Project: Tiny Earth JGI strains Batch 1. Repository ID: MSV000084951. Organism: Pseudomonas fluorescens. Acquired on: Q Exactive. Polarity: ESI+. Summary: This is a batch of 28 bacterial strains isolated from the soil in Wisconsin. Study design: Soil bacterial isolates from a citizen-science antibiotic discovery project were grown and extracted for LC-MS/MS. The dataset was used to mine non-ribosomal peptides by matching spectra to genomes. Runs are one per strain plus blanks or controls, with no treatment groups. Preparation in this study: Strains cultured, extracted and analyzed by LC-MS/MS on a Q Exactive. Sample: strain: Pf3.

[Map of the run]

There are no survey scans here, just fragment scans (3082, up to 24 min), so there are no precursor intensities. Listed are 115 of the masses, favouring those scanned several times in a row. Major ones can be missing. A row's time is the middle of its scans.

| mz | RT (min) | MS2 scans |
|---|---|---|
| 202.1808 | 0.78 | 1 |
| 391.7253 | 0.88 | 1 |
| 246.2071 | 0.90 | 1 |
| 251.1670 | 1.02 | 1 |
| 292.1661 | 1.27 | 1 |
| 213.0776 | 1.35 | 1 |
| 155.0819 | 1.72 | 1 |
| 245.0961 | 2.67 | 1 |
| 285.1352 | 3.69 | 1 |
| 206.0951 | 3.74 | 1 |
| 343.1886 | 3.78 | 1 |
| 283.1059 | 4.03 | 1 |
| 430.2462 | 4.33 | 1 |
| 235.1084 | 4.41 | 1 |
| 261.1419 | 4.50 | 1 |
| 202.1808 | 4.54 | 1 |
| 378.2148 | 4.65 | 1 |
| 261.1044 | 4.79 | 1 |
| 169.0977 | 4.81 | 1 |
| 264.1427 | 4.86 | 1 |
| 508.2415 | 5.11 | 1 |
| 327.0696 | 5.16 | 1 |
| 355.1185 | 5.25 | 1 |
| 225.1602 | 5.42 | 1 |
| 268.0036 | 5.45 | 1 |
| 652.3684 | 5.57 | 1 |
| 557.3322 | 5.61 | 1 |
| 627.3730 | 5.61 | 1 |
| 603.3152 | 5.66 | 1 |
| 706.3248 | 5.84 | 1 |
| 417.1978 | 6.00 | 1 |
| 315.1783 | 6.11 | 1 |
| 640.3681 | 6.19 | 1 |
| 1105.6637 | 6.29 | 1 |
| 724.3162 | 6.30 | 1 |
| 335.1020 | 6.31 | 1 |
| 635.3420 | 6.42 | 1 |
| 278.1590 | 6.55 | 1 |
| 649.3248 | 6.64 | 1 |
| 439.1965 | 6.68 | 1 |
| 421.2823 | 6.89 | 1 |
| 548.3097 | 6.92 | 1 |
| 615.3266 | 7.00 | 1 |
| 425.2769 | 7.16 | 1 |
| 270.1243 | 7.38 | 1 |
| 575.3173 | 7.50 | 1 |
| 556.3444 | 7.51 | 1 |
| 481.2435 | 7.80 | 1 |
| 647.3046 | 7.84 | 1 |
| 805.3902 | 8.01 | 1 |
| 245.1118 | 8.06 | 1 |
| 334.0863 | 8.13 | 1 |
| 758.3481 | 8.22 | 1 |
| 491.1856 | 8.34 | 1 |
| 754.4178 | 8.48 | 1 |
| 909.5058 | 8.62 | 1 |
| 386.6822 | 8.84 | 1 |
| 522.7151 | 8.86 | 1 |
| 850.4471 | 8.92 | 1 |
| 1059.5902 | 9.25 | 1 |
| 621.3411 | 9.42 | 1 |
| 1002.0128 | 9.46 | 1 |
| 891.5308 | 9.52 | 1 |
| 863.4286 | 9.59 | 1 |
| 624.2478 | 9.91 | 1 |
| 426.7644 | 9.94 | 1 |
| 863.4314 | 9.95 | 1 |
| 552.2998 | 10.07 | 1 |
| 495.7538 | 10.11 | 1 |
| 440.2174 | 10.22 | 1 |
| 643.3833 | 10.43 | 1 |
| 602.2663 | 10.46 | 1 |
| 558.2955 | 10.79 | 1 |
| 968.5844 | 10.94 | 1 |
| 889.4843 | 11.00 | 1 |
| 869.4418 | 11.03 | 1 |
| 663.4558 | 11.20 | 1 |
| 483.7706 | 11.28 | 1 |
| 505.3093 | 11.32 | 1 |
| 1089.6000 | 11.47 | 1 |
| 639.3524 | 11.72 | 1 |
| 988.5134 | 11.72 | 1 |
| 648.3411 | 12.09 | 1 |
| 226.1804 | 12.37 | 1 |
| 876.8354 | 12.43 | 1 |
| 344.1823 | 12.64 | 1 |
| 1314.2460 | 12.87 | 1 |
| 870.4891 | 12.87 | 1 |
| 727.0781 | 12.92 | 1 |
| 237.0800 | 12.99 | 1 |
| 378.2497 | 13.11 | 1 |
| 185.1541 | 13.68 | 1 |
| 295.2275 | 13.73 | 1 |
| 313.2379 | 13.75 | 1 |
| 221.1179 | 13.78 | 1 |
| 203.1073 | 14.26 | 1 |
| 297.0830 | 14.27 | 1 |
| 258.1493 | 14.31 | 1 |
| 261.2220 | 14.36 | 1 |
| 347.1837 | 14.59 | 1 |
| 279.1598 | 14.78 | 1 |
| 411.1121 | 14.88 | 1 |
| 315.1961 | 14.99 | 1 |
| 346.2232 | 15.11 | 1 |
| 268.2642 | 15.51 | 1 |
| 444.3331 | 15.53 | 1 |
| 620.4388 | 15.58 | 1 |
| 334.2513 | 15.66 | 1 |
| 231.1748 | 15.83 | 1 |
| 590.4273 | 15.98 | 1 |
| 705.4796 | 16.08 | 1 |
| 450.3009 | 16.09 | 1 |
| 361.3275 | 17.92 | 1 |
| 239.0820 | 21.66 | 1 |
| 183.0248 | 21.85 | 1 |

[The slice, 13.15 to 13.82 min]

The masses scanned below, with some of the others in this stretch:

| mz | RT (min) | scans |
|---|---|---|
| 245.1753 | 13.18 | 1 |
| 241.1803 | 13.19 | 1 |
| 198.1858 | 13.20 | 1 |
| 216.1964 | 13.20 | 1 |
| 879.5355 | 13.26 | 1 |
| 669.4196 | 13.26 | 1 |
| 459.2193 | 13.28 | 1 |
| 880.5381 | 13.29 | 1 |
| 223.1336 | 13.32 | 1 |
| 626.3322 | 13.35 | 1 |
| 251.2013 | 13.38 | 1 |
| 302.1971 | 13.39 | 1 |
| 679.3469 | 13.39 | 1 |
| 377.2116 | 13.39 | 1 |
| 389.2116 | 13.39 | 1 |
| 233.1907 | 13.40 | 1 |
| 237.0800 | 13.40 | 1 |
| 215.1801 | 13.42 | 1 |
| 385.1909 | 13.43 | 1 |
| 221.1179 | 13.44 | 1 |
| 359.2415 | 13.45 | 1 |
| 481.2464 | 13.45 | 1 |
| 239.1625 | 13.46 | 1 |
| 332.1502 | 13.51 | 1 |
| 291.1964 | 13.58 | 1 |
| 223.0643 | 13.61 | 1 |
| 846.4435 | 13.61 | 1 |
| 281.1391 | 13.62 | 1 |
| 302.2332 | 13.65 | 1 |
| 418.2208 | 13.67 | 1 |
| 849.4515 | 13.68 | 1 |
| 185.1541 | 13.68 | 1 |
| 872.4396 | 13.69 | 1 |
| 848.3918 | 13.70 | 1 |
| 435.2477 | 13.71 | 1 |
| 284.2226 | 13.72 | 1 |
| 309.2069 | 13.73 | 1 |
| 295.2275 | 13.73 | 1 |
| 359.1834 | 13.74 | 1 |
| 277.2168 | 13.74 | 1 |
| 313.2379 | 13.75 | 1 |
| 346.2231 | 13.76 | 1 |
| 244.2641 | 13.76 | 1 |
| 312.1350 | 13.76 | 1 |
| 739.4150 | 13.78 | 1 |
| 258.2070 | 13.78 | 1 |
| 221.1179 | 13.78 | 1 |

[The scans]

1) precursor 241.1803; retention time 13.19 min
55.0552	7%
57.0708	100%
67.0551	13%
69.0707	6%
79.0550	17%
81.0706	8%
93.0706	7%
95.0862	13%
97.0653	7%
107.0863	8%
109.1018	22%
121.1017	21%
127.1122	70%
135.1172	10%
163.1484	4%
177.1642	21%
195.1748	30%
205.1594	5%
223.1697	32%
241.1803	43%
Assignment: The ion is C14H25O3+. Estimated probability 0.99.
Annotated peaks: m/z 241.1803 C14H25O3+ precursor; m/z 223.1697 C14H23O2+ (loss of H2O); m/z 205.1594 C14H21O+ (loss of 2 H2O); m/z 195.1748 C13H23O+ (loss of CH2O2); m/z 177.1642 C13H21+ (loss of CH2O2 + H2O); m/z 163.1484 C12H19+ (loss of C2H6O3); m/z 135.1172 C10H15+; m/z 127.1122 C8H15O+; m/z 121.1017 C9H13+; m/z 109.1018 C8H13+; m/z 107.0863 C8H11+; m/z 97.0653 C6H9O+; m/z 95.0862 C7H11+; m/z 93.0706 C7H9+; m/z 81.0706 C6H9+; m/z 79.0550 C6H7+; m/z 69.0707 C5H9+; m/z 67.0551 C5H7+; m/z 57.0708 C4H9+; m/z 55.0552 C4H7+

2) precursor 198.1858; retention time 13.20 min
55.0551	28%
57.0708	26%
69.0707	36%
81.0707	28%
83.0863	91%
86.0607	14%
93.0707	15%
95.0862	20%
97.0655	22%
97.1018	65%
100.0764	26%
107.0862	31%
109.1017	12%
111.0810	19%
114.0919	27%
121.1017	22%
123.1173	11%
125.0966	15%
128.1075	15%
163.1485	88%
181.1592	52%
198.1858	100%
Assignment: The ion is C12H24NO+. Estimated probability 1.00.
Annotated peaks: m/z 198.1858 C12H24NO+ precursor; m/z 181.1592 C12H21O+ (loss of NH3); m/z 163.1485 C12H19+ (loss of H2O + NH3); m/z 128.1075 C7H14NO+ (loss of C5H10); m/z 125.0966 C8H13O+ (loss of C4H11N); m/z 123.1173 C9H15+ (loss of C3H9NO); m/z 121.1017 C9H13+; m/z 114.0919 C6H12NO+ (loss of C6H12); m/z 111.0810 C7H11O+ (loss of C5H13N); m/z 109.1017 C8H13+ (loss of C4H11NO); m/z 107.0862 C8H11+; m/z 100.0764 C5H10NO+ (loss of C7H14); m/z 97.1018 C7H13+; m/z 97.0655 C6H9O+; m/z 95.0862 C7H11+; m/z 93.0707 C7H9+; m/z 86.0607 C4H8NO+; m/z 83.0863 C6H11+; m/z 81.0707 C6H9+; m/z 69.0707 C5H9+; m/z 57.0708 C4H9+; m/z 55.0551 C4H7+

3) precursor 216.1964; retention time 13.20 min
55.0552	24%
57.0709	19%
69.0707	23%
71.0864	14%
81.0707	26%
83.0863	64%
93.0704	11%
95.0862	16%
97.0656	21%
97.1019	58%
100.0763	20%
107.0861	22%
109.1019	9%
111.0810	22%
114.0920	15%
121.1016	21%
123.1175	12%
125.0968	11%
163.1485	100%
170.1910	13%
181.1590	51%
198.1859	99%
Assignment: The ion is C12H26NO2+. Estimated probability 1.00.
Annotated peaks: m/z 198.1859 C12H24NO+ (loss of H2O); m/z 181.1590 C12H21O+ (loss of H2O + NH3); m/z 170.1910 C11H24N+ (loss of CH2O2); m/z 163.1485 C12H19+ (loss of 2 H2O + NH3); m/z 123.1175 C9H15+; m/z 121.1016 C9H13+; m/z 114.0920 C6H12NO+; m/z 111.0810 C7H11O+; m/z 109.1019 C8H13+; m/z 107.0861 C8H11+; m/z 100.0763 C5H10NO+; m/z 97.1019 C7H13+; m/z 97.0656 C6H9O+; m/z 95.0862 C7H11+; m/z 93.0704 C7H9+; m/z 83.0863 C6H11+; m/z 81.0707 C6H9+; m/z 71.0864 C5H11+; m/z 69.0707 C5H9+; m/z 57.0709 C4H9+; m/z 55.0552 C4H7+

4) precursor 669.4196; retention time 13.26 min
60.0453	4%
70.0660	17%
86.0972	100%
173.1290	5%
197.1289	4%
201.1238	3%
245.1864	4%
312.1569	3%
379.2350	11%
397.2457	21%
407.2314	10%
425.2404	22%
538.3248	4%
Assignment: Candidate ion formulas, none certain: C32H57N6O9+ 0.17. By mass alone: 173.1290 C8H17N2O2+, 86.0972 C5H12N+.

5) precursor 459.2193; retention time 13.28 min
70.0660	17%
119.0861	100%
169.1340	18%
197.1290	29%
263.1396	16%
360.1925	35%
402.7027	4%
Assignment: By mass alone: 169.1340 C9H17N2O+, 119.0861 C9H11+.

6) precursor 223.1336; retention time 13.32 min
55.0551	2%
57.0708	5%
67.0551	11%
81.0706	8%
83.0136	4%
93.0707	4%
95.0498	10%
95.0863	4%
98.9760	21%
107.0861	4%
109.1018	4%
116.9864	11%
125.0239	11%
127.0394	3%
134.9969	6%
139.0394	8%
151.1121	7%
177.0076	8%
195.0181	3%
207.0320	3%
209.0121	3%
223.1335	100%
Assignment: Ion formula probably C13H19O3+. Estimated probability 0.63.
Annotated peaks: m/z 223.1335 C13H19O3+ precursor; m/z 151.1121 C10H15O+ (loss of C3H4O2); m/z 139.0394 C7H7O3+ (loss of C6H12); m/z 127.0394 C6H7O3+ (loss of C7H12); m/z 125.0239 C6H5O3+ (loss of C7H14); m/z 109.1018 C8H13+; m/z 107.0861 C8H11+; m/z 95.0863 C7H11+; m/z 95.0498 C6H7O+; m/z 93.0707 C7H9+; m/z 83.0136 C4H3O2+; m/z 81.0706 C6H9+; m/z 67.0551 C5H7+; m/z 57.0708 C4H9+; m/z 55.0551 C4H7+

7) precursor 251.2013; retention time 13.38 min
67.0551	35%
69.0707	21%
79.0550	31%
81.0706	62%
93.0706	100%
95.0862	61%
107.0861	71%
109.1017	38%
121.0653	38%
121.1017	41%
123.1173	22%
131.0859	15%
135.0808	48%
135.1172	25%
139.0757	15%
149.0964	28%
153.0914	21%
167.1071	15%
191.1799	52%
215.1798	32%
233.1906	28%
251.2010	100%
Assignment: The ion is C16H27O2+. Estimated probability 1.00. Class: Fatty Acyls.
Annotated peaks: m/z 251.2010 C16H27O2+ precursor; m/z 233.1906 C16H25O+ (loss of H2O); m/z 215.1798 C16H23+ (loss of 2 H2O); m/z 191.1799 C14H23+ (loss of C2H4O2); m/z 167.1071 C10H15O2+ (loss of C6H12); m/z 153.0914 C9H13O2+ (loss of C7H14); m/z 149.0964 C10H13O+; m/z 139.0757 C8H11O2+; m/z 135.1172 C10H15+; m/z 135.0808 C9H11O+; m/z 131.0859 C10H11+; m/z 123.1173 C9H15+; m/z 121.1017 C9H13+; m/z 121.0653 C8H9O+; m/z 109.1017 C8H13+; m/z 107.0861 C8H11+; m/z 95.0862 C7H11+; m/z 93.0706 C7H9+; m/z 81.0706 C6H9+; m/z 79.0550 C6H7+; m/z 69.0707 C5H9+; m/z 67.0551 C5H7+

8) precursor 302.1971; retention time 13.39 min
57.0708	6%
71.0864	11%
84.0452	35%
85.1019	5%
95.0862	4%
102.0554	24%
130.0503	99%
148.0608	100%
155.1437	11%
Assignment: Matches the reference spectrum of Glu-C10:0. Formula C15H27NO5, ion [M+H]+, structure CCCCCCCCCC(=O)NC(CCC(=O)O)C(=O)O.
Annotated peaks: m/z 155.1437 C10H19O+ (*C(=O)CCCCCCCCC); m/z 148.0608 C5H10NO4+ (*NC(CCC(=O)O)C(=O)O); m/z 130.0503 C5H8NO3+; m/z 102.0554 C4H8NO2+; m/z 95.0862 C7H11+; m/z 85.1019 C6H13+ (*CCCCCC); m/z 84.0452 C4H6NO+; m/z 71.0864 C5H11+ (*CCCCC); m/z 57.0708 C4H9+ (*CCCC)

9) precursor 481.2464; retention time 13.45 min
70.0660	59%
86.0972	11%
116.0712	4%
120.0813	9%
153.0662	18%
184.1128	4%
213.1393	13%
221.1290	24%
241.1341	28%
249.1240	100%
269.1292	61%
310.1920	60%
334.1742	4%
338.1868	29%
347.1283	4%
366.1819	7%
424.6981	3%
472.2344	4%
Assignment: C26H33N4O5+; most likely C26H32N4O5 as [M+H]+. No structure assigned. Estimated probability 0.86.
Annotated peaks: m/z 366.1819 C21H24N3O3+; m/z 338.1868 C20H24N3O2+; m/z 310.1920 C19H24N3O+; m/z 269.1292 C16H17N2O2+; m/z 249.1240 C13H17N2O3+; m/z 241.1341 C15H17N2O+; m/z 221.1290 C12H17N2O2+; m/z 213.1393 C14H17N2+; m/z 184.1128 C13H14N+; m/z 153.0662 C7H9N2O2+; m/z 120.0813 C8H10N+; m/z 86.0972 C5H12N+; m/z 70.0660 C4H8N+

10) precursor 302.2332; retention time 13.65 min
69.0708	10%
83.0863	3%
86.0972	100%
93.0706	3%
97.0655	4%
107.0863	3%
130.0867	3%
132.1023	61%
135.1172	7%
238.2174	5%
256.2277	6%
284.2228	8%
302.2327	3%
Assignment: C16H32NO4+; most likely C16H31NO4 as [M+H]+. No structure assigned. Estimated probability 0.99.
Annotated peaks: m/z 302.2327 C16H32NO4+ precursor; m/z 284.2228 C16H30NO3+ (loss of H2O); m/z 256.2277 C15H30NO2+ (loss of CH2O2); m/z 238.2174 C15H28NO+ (loss of CH2O2 + H2O); m/z 135.1172 C10H15+; m/z 132.1023 C6H14NO2+; m/z 86.0972 C5H12N+; m/z 69.0708 C5H9+

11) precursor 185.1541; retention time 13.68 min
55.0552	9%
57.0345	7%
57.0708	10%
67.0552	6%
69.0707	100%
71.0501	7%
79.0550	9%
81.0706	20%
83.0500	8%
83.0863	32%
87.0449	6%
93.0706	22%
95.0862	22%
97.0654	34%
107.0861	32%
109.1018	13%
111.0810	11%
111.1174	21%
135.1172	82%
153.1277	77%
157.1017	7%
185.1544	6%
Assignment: The ion is C11H21O2+. Estimated probability 1.00.
Annotated peaks: m/z 185.1544 C11H21O2+ precursor; m/z 153.1277 C10H17O+ (loss of CH4O); m/z 135.1172 C10H15+; m/z 111.1174 C8H15+ (loss of C3H6O2); m/z 111.0810 C7H11O+ (loss of C4H10O); m/z 109.1018 C8H13+ (loss of C3H8O2); m/z 107.0861 C8H11+; m/z 97.0654 C6H9O+ (loss of C5H12O); m/z 95.0862 C7H11+ (loss of C4H10O2); m/z 93.0706 C7H9+; m/z 87.0449 C4H7O2+ (loss of C7H14); m/z 83.0863 C6H11+; m/z 83.0500 C5H7O+; m/z 81.0706 C6H9+; m/z 79.0550 C6H7+; m/z 71.0501 C4H7O+; m/z 69.0707 C5H9+; m/z 67.0552 C5H7+; m/z 57.0708 C4H9+; m/z 57.0345 C3H5O+; m/z 55.0552 C4H7+

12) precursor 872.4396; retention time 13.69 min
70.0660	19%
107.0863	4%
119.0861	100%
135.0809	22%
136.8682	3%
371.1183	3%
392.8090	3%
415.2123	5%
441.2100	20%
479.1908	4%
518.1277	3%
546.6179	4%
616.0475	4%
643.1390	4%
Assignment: By mass alone: 135.0809 C9H11O+, 119.0861 C9H11+.

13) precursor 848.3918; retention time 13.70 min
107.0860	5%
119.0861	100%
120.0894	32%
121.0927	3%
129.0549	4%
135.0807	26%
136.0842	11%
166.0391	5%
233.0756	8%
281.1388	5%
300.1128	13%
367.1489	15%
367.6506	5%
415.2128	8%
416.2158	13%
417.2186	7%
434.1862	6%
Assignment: By mass alone: 135.0807 C9H11O+, 119.0861 C9H11+, 107.0860 C8H11+.

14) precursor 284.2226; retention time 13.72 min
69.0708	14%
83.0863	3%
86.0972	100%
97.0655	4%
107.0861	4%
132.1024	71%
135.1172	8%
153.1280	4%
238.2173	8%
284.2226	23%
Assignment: Comes out with scan 10, and together they fit one molecule, C16H31NO4, as [M+H]+ there and [M+H-H2O]+ here. The ion is then C16H30NO3+.
Annotated peaks: m/z 284.2226 C16H30NO3+ precursor; m/z 238.2173 C15H28NO+ (loss of CH2O2); m/z 135.1172 C10H15+; m/z 132.1024 C6H14NO2+; m/z 107.0861 C8H11+; m/z 86.0972 C5H12N+; m/z 69.0708 C5H9+

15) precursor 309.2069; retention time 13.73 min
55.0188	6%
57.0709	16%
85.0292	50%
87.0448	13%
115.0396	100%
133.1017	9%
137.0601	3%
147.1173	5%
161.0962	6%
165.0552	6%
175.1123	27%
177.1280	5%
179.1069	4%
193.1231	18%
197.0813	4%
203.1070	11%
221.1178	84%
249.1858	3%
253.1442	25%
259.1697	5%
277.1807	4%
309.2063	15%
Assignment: The ion is C18H29O4+. Estimated probability 0.97.
Annotated peaks: m/z 309.2063 C18H29O4+ precursor; m/z 277.1807 C17H25O3+ (loss of CH4O); m/z 259.1697 C17H23O2+; m/z 253.1442 C14H21O4+ (loss of C4H8); m/z 221.1178 C13H17O3+ (loss of C5H12O); m/z 193.1231 C12H17O2+; m/z 179.1069 C11H15O2+; m/z 177.1280 C12H17O+; m/z 175.1123 C12H15O+; m/z 165.0552 C9H9O3+; m/z 161.0962 C11H13O+; m/z 147.1173 C11H15+; m/z 133.1017 C10H13+; m/z 115.0396 C5H7O3+; m/z 87.0448 C4H7O2+; m/z 85.0292 C4H5O2+; m/z 57.0709 C4H9+; m/z 55.0188 C3H3O+

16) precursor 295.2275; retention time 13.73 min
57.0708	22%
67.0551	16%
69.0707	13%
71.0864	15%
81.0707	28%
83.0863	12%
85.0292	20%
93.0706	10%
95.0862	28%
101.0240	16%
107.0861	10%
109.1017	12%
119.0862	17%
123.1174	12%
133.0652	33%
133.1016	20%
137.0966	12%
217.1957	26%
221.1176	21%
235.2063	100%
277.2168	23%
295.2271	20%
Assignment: The ion is C18H31O3+. Estimated probability 0.99.
Annotated peaks: m/z 295.2271 C18H31O3+ precursor; m/z 277.2168 C18H29O2+ (loss of H2O); m/z 235.2063 C16H27O+ (loss of C2H4O2); m/z 217.1957 C16H25+ (loss of C2H6O3); m/z 137.0966 C9H13O+; m/z 133.1016 C10H13+; m/z 133.0652 C9H9O+; m/z 123.1174 C9H15+; m/z 119.0862 C9H11+; m/z 109.1017 C8H13+; m/z 107.0861 C8H11+; m/z 101.0240 C4H5O3+; m/z 95.0862 C7H11+; m/z 93.0706 C7H9+; m/z 85.0292 C4H5O2+; m/z 83.0863 C6H11+; m/z 81.0707 C6H9+; m/z 71.0864 C5H11+; m/z 69.0707 C5H9+; m/z 67.0551 C5H7+; m/z 57.0708 C4H9+

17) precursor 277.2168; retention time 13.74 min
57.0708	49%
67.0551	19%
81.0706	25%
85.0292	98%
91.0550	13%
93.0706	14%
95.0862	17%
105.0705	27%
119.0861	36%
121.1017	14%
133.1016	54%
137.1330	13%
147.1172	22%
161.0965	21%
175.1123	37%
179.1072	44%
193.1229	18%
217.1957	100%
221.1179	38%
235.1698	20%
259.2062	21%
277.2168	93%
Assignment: The ion is C18H29O2+. Estimated probability 1.00.
Annotated peaks: m/z 277.2168 C18H29O2+ precursor; m/z 259.2062 C18H27O+ (loss of H2O); m/z 235.1698 C15H23O2+ (loss of C3H6); m/z 217.1957 C16H25+ (loss of C2H4O2); m/z 193.1229 C12H17O2+ (loss of C6H12); m/z 179.1072 C11H15O2+ (loss of C7H14); m/z 175.1123 C12H15O+; m/z 161.0965 C11H13O+; m/z 147.1172 C11H15+; m/z 137.1330 C10H17+; m/z 133.1016 C10H13+; m/z 121.1017 C9H13+; m/z 119.0861 C9H11+; m/z 105.0705 C8H9+; m/z 95.0862 C7H11+; m/z 93.0706 C7H9+; m/z 91.0550 C7H7+; m/z 85.0292 C4H5O2+; m/z 81.0706 C6H9+; m/z 67.0551 C5H7+; m/z 57.0708 C4H9+

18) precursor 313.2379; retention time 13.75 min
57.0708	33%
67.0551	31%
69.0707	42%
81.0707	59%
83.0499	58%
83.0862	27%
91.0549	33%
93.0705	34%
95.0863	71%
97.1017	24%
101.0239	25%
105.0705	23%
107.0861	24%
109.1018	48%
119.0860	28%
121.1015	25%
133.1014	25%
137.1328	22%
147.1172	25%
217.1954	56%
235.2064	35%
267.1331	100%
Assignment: C18H33O4+; most likely C18H32O4 as [M+H]+. No structure assigned. Estimated probability 0.84.
Annotated peaks: m/z 235.2064 C16H27O+ (loss of C2H6O3); m/z 217.1954 C16H25+; m/z 147.1172 C11H15+; m/z 137.1328 C10H17+; m/z 133.1014 C10H13+; m/z 121.1015 C9H13+; m/z 119.0860 C9H11+; m/z 109.1018 C8H13+; m/z 107.0861 C8H11+; m/z 105.0705 C8H9+; m/z 101.0239 C4H5O3+; m/z 97.1017 C7H13+; m/z 95.0863 C7H11+; m/z 93.0705 C7H9+; m/z 91.0549 C7H7+; m/z 83.0862 C6H11+; m/z 83.0499 C5H7O+; m/z 81.0707 C6H9+; m/z 69.0707 C5H9+; m/z 67.0551 C5H7+; m/z 57.0708 C4H9+
Possible structures for C18H32O4 [M+H]+ (probability): CCCCCCCCCC(O)CC1CC2CC(CC(=O)O2)O1 (in silico) (0.07); CCCCCCCCCCCCC1OC2CC(=O)OC2C1O (0.05); none of these (0.88)

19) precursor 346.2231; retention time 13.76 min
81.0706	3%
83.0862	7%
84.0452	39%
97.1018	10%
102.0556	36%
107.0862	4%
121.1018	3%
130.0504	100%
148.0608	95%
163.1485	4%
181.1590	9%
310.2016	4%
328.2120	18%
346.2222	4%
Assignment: C17H32NO6+; most likely C17H31NO6 as [M+H]+. No structure assigned. Estimated probability 1.00.
Annotated peaks: m/z 346.2222 C17H32NO6+ precursor; m/z 181.1590 C12H21O+; m/z 148.0608 C5H10NO4+; m/z 130.0504 C5H8NO3+; m/z 102.0556 C4H8NO2+; m/z 97.1018 C7H13+; m/z 84.0452 C4H6NO+; m/z 83.0862 C6H11+

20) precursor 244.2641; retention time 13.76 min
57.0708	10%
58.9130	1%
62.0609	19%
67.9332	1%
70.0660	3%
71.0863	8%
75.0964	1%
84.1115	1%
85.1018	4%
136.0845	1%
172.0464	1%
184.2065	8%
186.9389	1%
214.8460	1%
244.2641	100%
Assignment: C15H34NO+; most likely C15H33NO as [M+H]+. No structure assigned. Estimated probability 0.96.
Annotated peaks: m/z 244.2641 C15H34NO+ precursor; m/z 184.2065 C12H26N+ (loss of C3H8O); m/z 85.1018 C6H13+; m/z 71.0863 C5H11+; m/z 70.0660 C4H8N+; m/z 62.0609 C2H8NO+; m/z 57.0708 C4H9+
Possible structures for C15H33NO [M+H]+ (probability): 2-(tridecan-2-ylamino)ethanol, CCCCCCCCCCCC(C)NCCO (0.15); none of these (0.85)

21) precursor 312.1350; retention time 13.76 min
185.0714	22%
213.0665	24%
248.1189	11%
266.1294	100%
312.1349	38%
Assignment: C17H18N3O3+; most likely C17H17N3O3 as [M+H]+. No structure assigned. Estimated probability 1.00.
Annotated peaks: m/z 312.1349 C17H18N3O3+ precursor; m/z 266.1294 C16H16N3O+ (loss of CH2O2); m/z 248.1189 C16H14N3+ (loss of CH2O2 + H2O); m/z 213.0665 C12H9N2O2+ (loss of C5H9NO); m/z 185.0714 C11H9N2O+
Possible structures for C17H17N3O3 [M+H]+ (probability): CC(C)C(NC(=O)c1cc2c(cn1)[nH]c1ccccc12)C(=O)O (0.31); CC(C)C(NC(=O)c1nccc2c1[nH]c1ccccc12)C(=O)O (in silico) (0.09); none of these (0.60)

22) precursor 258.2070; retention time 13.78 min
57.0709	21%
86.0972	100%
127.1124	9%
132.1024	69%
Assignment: [M+H]+ of Leu-C8:0 (C14H27NO3); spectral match. CCCCCCCC(=O)NC(CC(C)C)C(=O)O No standard was run, so an isomer is possible.
Annotated peaks: m/z 132.1024 C6H14NO2+; m/z 127.1124 C8H15O+; m/z 86.0972 C5H12N+; m/z 57.0709 C4H9+

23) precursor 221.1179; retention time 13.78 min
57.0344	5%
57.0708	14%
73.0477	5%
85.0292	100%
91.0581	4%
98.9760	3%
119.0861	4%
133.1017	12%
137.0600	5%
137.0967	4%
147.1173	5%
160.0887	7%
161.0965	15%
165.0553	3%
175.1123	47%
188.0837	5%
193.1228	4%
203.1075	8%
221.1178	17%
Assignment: The ion is C13H17O3+. Estimated probability 1.00.
Annotated peaks: m/z 221.1178 C13H17O3+ precursor; m/z 203.1075 C13H15O2+ (loss of H2O); m/z 193.1228 C12H17O2+ (loss of CO); m/z 175.1123 C12H15O+ (loss of CH2O2); m/z 161.0965 C11H13O+ (loss of C2H4O2); m/z 147.1173 C11H15+ (loss of C2H2O3); m/z 137.0600 C8H9O2+ (loss of C5H8O); m/z 133.1017 C10H13+ (loss of C3H4O3); m/z 119.0861 C9H11+; m/z 85.0292 C4H5O2+; m/z 57.0708 C4H9+; m/z 57.0344 C3H5O+

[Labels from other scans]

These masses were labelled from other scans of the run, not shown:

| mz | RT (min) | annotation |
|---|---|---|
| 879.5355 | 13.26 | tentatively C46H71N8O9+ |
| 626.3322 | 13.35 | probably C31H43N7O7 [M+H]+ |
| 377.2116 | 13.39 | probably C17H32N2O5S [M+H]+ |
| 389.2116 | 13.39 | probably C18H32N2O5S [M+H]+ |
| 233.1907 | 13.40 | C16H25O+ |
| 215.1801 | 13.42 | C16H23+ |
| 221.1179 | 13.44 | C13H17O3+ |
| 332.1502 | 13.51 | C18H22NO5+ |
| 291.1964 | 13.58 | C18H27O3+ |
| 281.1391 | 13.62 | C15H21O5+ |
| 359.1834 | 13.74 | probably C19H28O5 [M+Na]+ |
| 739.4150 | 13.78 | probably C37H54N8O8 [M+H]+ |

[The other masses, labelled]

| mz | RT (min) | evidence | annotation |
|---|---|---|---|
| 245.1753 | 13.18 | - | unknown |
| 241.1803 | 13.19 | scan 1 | C14H25O3+ |
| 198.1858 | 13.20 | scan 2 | C12H24NO+ |
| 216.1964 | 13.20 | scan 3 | C12H26NO2+ |
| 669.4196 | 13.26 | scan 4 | unknown |
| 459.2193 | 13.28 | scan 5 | unknown |
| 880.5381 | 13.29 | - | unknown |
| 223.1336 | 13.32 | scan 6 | tentatively C13H19O3+ |
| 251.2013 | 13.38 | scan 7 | C16H27O2+ |
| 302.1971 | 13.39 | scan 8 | putatively Glu-C10:0, C15H27NO5 [M+H]+ |
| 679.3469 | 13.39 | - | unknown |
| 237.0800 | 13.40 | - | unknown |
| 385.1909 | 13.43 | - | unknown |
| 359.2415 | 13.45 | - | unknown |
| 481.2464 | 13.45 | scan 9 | probably C26H32N4O5 [M+H]+ |
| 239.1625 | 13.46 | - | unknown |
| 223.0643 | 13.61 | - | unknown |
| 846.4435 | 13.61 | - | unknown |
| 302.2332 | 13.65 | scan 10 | probably C16H31NO4 [M+H]+ |
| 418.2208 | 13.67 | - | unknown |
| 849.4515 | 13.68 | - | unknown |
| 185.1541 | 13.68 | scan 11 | C11H21O2+ |
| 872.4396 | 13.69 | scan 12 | unknown |
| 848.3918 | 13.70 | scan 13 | unknown |
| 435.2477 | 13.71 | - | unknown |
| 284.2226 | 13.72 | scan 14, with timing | probably [M+H-H2O]+ of the molecule that gives 302.2332 (C16H31NO4) |
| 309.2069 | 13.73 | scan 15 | C18H29O4+ |
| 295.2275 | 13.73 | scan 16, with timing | probably [M+H-H2O]+ of the molecule that gives 313.2379 (C18H32O4) |
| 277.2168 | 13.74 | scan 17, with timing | probably [M+H-2H2O]+ of the molecule that gives 313.2379 (C18H32O4) |
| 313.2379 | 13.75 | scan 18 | probably C18H32O4 [M+H]+ |
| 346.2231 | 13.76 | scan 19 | probably C17H31NO6 [M+H]+ |
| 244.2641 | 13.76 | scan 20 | probably C15H33NO [M+H]+ |
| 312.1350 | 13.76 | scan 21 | probably C17H17N3O3 [M+H]+ |
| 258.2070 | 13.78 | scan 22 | putatively Leu-C8:0 or an isomer, C14H27NO3 [M+H]+ |
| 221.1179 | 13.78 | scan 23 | C13H17O3+ |

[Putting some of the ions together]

- At 13.65 min, 2 masses probably come from one molecule, C16H31NO4: 302.2332 [M+H]+ and 284.2226 [M+H-H2O]+.
- At 13.75 min, 3 masses probably come from one molecule, C18H32O4: 313.2379 [M+H]+, 295.2275 [M+H-H2O]+ and 277.2168 [M+H-2H2O]+.